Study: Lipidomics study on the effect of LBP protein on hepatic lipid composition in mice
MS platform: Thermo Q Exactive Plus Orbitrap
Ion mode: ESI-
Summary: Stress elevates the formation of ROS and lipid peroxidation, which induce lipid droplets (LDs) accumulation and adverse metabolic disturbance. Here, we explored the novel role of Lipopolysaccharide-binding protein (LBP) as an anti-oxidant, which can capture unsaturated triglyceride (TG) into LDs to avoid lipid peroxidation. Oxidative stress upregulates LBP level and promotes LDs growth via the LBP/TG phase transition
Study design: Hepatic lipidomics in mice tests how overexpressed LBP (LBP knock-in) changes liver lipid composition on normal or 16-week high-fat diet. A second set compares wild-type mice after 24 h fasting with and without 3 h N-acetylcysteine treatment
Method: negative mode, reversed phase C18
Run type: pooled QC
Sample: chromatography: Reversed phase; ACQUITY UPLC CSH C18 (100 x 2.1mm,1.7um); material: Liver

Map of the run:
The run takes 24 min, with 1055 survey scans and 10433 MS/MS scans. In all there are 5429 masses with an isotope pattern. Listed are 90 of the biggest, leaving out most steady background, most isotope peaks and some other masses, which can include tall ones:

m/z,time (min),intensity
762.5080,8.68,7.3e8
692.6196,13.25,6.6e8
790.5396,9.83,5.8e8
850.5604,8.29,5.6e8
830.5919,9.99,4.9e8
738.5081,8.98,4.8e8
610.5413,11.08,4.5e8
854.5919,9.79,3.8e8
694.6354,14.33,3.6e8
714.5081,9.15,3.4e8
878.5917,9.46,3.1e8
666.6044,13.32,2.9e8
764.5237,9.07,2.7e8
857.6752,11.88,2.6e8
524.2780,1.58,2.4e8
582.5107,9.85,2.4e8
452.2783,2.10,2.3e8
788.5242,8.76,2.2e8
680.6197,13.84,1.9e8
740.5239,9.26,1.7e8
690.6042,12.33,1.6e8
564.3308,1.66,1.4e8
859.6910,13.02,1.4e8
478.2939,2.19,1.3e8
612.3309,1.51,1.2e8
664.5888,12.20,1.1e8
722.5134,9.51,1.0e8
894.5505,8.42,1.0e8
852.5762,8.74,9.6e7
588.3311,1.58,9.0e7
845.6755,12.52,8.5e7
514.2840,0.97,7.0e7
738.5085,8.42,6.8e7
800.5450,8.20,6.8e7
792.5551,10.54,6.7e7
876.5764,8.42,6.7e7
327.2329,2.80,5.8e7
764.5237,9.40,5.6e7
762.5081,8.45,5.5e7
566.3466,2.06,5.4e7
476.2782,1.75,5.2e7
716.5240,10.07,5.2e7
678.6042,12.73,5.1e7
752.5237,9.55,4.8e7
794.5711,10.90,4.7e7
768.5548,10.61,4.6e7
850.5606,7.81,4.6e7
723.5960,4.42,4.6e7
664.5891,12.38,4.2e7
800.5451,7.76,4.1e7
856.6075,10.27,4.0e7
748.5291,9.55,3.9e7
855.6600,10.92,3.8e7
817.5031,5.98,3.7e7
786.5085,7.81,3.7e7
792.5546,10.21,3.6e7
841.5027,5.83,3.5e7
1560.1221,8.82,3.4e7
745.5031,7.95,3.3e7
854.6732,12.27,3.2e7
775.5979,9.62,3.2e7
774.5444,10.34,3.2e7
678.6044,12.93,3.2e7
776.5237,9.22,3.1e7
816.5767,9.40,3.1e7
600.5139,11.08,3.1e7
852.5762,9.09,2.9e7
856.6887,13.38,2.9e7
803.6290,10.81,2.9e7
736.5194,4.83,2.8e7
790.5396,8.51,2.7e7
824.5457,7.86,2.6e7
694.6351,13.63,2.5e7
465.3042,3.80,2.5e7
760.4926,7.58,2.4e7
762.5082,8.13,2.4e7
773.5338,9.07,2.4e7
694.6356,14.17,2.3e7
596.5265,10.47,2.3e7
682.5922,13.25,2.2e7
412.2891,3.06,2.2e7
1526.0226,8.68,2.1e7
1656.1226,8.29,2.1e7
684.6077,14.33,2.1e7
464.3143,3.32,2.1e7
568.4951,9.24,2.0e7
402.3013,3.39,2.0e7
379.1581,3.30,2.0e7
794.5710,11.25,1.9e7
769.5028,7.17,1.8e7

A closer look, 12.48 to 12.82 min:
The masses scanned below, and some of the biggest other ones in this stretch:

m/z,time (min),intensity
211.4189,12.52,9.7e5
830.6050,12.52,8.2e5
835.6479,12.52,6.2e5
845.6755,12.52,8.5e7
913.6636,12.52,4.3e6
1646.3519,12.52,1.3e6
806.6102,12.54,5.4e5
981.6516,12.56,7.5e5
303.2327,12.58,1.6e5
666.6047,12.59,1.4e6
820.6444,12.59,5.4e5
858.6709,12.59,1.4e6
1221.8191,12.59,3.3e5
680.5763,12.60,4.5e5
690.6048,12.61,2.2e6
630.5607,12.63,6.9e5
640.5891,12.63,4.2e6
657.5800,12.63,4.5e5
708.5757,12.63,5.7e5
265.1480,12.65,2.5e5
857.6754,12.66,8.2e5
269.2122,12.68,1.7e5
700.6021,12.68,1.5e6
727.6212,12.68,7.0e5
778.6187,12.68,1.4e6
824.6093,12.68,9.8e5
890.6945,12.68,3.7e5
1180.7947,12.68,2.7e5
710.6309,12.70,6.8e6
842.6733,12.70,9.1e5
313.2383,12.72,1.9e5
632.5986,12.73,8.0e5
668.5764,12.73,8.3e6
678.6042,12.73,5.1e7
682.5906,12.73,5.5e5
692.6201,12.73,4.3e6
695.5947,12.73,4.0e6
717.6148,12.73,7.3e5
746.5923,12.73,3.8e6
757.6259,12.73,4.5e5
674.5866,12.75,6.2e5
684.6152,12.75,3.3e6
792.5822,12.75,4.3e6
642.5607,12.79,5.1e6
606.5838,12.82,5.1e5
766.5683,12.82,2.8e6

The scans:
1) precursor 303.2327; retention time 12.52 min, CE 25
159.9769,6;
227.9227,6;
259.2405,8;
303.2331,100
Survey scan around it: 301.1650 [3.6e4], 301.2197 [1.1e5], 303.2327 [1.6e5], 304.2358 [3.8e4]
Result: Ion formula probably C20H31O2-. This scan alone may not settle the call.

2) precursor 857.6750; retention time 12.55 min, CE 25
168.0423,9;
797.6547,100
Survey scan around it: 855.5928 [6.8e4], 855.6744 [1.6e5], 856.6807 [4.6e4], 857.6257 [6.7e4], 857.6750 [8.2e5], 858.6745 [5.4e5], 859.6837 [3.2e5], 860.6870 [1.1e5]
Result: Lipid SM 42:2;O2 (C47H93N2O6P, [M+HCOO]-); chains and positions are not fixed.
Peak formulas, by exact mass: 168.0423 C4H11NO4P-; 797.6547 C46H90N2O6P-

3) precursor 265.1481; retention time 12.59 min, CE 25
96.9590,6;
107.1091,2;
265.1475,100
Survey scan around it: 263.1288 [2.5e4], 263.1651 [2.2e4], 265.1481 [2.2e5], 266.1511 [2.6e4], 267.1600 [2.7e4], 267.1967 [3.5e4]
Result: [M-H]- of C12H26O4S; probably Dodecyl sulfate, CCCCCCCCCCCCOS(=O)(=O)O or a near isomer. Likely class: Organic sulfuric acids and derivatives. This scan alone may not settle the call.
Peak formulas, by exact mass: 96.9590 HO4S-; 265.1475 C12H25O4S- precursor

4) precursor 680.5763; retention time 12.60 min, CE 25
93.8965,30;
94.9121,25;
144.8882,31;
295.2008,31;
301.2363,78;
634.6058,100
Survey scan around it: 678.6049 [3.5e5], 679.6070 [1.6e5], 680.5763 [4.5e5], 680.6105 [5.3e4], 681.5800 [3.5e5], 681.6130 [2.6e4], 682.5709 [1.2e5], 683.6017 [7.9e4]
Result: Reads as inorganic or metal-containing ion.

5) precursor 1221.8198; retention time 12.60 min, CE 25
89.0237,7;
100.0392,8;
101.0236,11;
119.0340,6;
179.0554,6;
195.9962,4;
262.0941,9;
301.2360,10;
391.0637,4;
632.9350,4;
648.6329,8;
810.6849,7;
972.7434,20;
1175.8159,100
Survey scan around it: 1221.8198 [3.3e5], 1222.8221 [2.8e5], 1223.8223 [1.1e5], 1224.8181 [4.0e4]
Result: The ion is C63H117N2O20-. Likely class: Sphingolipids.
Peak formulas, by exact mass: 89.0237 C3H5O3-; 101.0236 C4H5O3-; 119.0340 C4H7O4-; 179.0554 C6H11O6-; 1175.8159 C62H115N2O18-

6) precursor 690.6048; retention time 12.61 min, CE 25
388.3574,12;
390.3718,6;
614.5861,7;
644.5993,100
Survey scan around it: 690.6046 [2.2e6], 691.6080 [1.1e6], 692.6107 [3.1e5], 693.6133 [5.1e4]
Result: The ion is C43H80NO5-.
Peak formulas, by exact mass: 388.3574 C26H46NO-; 614.5861 C41H76NO2-; 644.5993 C42H78NO3-

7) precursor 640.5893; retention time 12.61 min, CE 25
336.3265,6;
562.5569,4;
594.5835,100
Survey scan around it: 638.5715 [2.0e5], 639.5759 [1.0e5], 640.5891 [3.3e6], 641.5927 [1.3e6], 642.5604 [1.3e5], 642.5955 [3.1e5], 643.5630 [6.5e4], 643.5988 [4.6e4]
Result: The ion is C39H78NO5-. Likely class: Sphingolipids.
Peak formulas, by exact mass: 336.3265 C22H42NO-; 562.5569 C37H72NO2-; 594.5835 C38H76NO3-

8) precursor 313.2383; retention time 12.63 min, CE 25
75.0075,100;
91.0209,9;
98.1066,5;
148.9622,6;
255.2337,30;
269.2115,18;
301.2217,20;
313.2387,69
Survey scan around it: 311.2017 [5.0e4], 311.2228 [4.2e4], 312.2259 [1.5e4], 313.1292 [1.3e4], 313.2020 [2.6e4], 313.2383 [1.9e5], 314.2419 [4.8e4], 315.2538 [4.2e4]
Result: Likely formula C18H34O4 ([M-H]-, ion C18H33O4-).

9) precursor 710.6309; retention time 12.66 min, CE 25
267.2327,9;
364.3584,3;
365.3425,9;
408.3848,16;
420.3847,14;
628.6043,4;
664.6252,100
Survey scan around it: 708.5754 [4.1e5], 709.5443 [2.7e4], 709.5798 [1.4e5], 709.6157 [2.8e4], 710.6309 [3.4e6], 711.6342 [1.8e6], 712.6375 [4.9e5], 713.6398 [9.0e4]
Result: The ion is C43H84NO6-. Likely class: Sphingolipids.
Peak formulas, by exact mass: 267.2327 C17H31O2-; 365.3425 C24H45O2-; 408.3848 C26H50NO2-; 420.3847 C27H50NO2-; 664.6252 C42H82NO4-

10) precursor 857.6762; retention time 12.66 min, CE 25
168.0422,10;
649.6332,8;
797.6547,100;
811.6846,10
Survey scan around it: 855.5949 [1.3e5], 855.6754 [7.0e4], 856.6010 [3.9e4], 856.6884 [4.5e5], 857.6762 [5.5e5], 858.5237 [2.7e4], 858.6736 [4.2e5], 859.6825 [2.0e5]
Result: [M+HCOO]- of SM 42:2;O2, C47H93N2O6P (rule-based lipid annotation).
Peak formulas, by exact mass: 168.0422 C4H11NO4P-; 797.6547 C46H90N2O6P-

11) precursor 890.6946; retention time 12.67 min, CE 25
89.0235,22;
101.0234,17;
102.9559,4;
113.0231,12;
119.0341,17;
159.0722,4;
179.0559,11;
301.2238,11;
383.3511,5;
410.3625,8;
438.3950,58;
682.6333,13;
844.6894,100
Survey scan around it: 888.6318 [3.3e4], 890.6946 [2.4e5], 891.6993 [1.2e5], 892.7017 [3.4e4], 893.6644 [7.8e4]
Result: The ion is C49H96NO12-.
Peak formulas, by exact mass: 89.0235 C3H5O3-; 101.0234 C4H5O3-; 119.0341 C4H7O4-; 179.0559 C6H11O6-; 410.3625 C25H48NO3-; 438.3950 C27H52NO3-; 682.6333 C42H84NO5-; 844.6894 C48H94NO10-

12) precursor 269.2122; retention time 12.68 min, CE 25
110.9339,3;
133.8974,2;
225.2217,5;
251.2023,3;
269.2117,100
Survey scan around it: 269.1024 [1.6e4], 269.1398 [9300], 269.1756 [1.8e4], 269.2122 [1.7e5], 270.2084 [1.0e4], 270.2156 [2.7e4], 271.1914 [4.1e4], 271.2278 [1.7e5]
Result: The ion is C16H29O3-. Likely class: Fatty Acyls.
Peak formulas, by exact mass: 225.2217 C15H29O-; 251.2023 C16H27O2-; 269.2117 C16H29O3- precursor

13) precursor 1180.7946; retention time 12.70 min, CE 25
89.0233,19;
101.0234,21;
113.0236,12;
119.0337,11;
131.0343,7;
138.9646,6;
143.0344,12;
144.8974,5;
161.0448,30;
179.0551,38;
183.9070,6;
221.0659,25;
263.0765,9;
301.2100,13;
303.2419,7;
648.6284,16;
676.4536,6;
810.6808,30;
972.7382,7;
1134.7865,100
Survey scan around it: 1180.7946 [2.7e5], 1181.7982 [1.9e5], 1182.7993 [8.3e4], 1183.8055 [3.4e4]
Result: The ion is C61H114NO20-. Likely class: Sphingolipids.
Peak formulas, by exact mass: 101.0234 C4H5O3-; 113.0236 C5H5O3-; 131.0343 C5H7O4-; 143.0344 C6H7O4-; 161.0448 C6H9O5-; 179.0551 C6H11O6-; 221.0659 C8H13O7-; 263.0765 C10H15O8-; 810.6808 C48H92NO8-; 1134.7865 C60H112NO18-

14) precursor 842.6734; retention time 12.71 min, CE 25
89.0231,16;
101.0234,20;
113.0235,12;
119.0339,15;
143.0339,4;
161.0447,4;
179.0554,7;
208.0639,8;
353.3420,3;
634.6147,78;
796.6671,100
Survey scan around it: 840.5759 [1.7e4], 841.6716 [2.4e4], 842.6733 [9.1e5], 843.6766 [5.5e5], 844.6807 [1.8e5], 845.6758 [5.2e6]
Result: The ion is C48H92NO10-.
Peak formulas, by exact mass: 101.0234 C4H5O3-; 113.0235 C5H5O3-; 119.0339 C4H7O4-; 143.0339 C6H7O4-; 179.0554 C6H11O6-; 634.6147 C41H80NO3-; 796.6671 C47H90NO8-

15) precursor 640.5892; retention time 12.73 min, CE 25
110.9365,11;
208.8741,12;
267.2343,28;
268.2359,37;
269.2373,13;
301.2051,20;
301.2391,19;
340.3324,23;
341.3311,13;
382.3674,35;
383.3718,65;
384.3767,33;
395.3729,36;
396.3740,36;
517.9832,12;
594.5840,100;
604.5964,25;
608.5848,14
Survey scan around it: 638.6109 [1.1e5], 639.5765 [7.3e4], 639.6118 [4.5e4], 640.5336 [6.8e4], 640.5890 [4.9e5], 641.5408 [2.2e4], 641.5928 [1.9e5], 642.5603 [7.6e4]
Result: The ion is C39H78NO5-.

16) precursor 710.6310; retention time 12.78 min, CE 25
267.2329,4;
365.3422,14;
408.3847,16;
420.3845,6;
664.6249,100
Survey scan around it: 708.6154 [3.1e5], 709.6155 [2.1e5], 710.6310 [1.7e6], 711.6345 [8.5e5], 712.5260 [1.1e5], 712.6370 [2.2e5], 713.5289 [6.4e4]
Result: The ion is C43H84NO6-. Likely class: Sphingolipids.
Peak formulas, by exact mass: 267.2329 C17H31O2-; 365.3422 C24H45O2-; 408.3847 C26H50NO2-; 420.3845 C27H50NO2-; 664.6249 C42H82NO4-

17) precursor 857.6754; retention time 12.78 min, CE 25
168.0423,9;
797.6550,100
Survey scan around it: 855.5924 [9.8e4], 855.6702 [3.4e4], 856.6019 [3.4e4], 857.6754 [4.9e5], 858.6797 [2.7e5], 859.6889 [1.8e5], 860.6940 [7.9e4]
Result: SM 42:2;O2, C47H93N2O6P, [M+HCOO]-; sphingomyelin by its class-specific fragments.
Peak formulas, by exact mass: 168.0423 C4H11NO4P-; 797.6550 C46H90N2O6P-

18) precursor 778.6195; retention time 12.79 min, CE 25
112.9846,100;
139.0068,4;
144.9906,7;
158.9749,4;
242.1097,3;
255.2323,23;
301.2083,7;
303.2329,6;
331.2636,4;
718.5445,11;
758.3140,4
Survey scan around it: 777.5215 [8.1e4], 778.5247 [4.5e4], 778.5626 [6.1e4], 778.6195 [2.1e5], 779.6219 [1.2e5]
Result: Comes out with scan 9, and together they fit one molecule, C42H83NO4, as [M+HCOO]- there and [M+HCOO+HCOONa]- here. Going by this scan only: Ion formula probably C44H83F3NO6-. This ion alone may not settle the call.
Peak formulas, by exact mass: 112.9846 C2F3O2-; 255.2323 C16H31O2-; 331.2636 C22H35O2-

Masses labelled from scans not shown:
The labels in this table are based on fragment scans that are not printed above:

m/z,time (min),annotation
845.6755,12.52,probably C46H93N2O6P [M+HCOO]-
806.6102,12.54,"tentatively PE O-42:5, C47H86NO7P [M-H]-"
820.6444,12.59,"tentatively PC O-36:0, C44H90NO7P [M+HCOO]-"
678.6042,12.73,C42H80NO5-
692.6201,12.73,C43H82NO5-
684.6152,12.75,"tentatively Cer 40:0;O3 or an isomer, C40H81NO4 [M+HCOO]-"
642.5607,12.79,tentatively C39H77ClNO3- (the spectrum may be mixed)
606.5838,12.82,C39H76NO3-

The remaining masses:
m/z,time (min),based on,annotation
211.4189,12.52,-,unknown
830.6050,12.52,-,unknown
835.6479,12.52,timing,probably [M+Cl]- of the molecule that gives 845.6755 (C46H93N2O6P)
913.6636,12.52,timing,probably [M+HCOO+HCOONa]- of the molecule that gives 845.6755 (C46H93N2O6P)
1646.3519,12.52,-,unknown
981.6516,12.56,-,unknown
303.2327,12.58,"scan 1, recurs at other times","tentatively C20H31O2- (perhaps background, or a peak's tail)"
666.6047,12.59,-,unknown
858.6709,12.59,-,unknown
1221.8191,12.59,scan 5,C63H117N2O20-
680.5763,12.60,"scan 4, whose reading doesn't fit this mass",unknown
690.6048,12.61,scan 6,C43H80NO5-
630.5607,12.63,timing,probably [M+Cl]- of the molecule that gives 640.5891 (C38H77NO3)
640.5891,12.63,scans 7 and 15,"C39H78NO5-, which with 630.5607, 657.5800 and 708.5757 fits [M+HCOO]- of C38H77NO3"
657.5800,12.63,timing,probably [M+NO3]- of the molecule that gives 640.5891 (C38H77NO3)
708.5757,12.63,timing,probably [M+HCOO+HCOONa]- of the molecule that gives 640.5891 (C38H77NO3)
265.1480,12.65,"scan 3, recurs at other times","likely Dodecyl sulfate or an isomer, C12H26O4S [M-H]-, usually a lab contaminant (perhaps background, or a peak's tail)"
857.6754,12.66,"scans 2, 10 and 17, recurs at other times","SM 42:2;O2, C47H93N2O6P [M+HCOO]- (perhaps background, or a peak's tail)"
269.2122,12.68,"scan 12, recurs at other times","C16H29O3- (perhaps background, or a peak's tail)"
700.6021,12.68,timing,probably [M+Cl]- of the molecule that gives 710.6309 (C42H83NO4)
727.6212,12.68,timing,probably [M+NO3]- of the molecule that gives 710.6309 (C42H83NO4)
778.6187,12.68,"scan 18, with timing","tentatively C44H83F3NO6-, though it may just be [M+HCOO+HCOONa]- of the molecule that gives 710.6309 (C42H83NO4)"
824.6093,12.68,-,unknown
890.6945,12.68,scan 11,C49H96NO12-
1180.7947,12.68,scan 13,C61H114NO20-
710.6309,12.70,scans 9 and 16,"C43H84NO6-, which with 700.6021 and 727.6212 fits [M+HCOO]- of C42H83NO4"
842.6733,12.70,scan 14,C48H92NO10-
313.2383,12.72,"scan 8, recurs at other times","probably C18H34O4 [M-H]- (perhaps background, or a peak's tail)"
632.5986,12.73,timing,probably [M-H]- of the molecule that gives 678.6042 (C41H79NO3)
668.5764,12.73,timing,probably [M+Cl]- of the molecule that gives 678.6042 (C41H79NO3)
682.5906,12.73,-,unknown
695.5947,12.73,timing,probably [M+NO3]- of the molecule that gives 678.6042 (C41H79NO3)
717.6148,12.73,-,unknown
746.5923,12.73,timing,probably [M+HCOO+HCOONa]- of the molecule that gives 678.6042 (C41H79NO3)
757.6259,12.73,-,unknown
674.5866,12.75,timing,probably [M+Cl]- of the molecule that gives 684.6152 (tentatively Cer 40:0;O3 or an isomer)
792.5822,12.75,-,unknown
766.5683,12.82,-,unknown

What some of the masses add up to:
- At 12.52 min, 3 masses probably come from one molecule, C46H93N2O6P: 845.6755 [M+HCOO]-, 835.6479 [M+Cl]- and 913.6636 [M+HCOO+HCOONa]-.
- At 12.63 min, 4 masses probably come from one molecule, C38H77NO3: 640.5891 [M+HCOO]-, 630.5607 [M+Cl]-, 657.5800 [M+NO3]- and 708.5757 [M+HCOO+HCOONa]-.
- At 12.70 min, 3 masses probably come from one molecule, C42H83NO4: 710.6309 [M+HCOO]-, 700.6021 [M+Cl]- and 727.6212 [M+NO3]-.
- At 12.73 min, 5 masses probably come from one molecule, C41H79NO3: 678.6042 [M+HCOO]-, 632.5986 [M-H]-, 668.5764 [M+Cl]-, 695.5947 [M+NO3]- and 746.5923 [M+HCOO+HCOONa]-.
- At 12.75 min, 2 masses probably come from one molecule, tentatively Cer 40:0;O3 or an isomer (C40H81NO4): 684.6152 [M+HCOO]- and 674.5866 [M+Cl]-.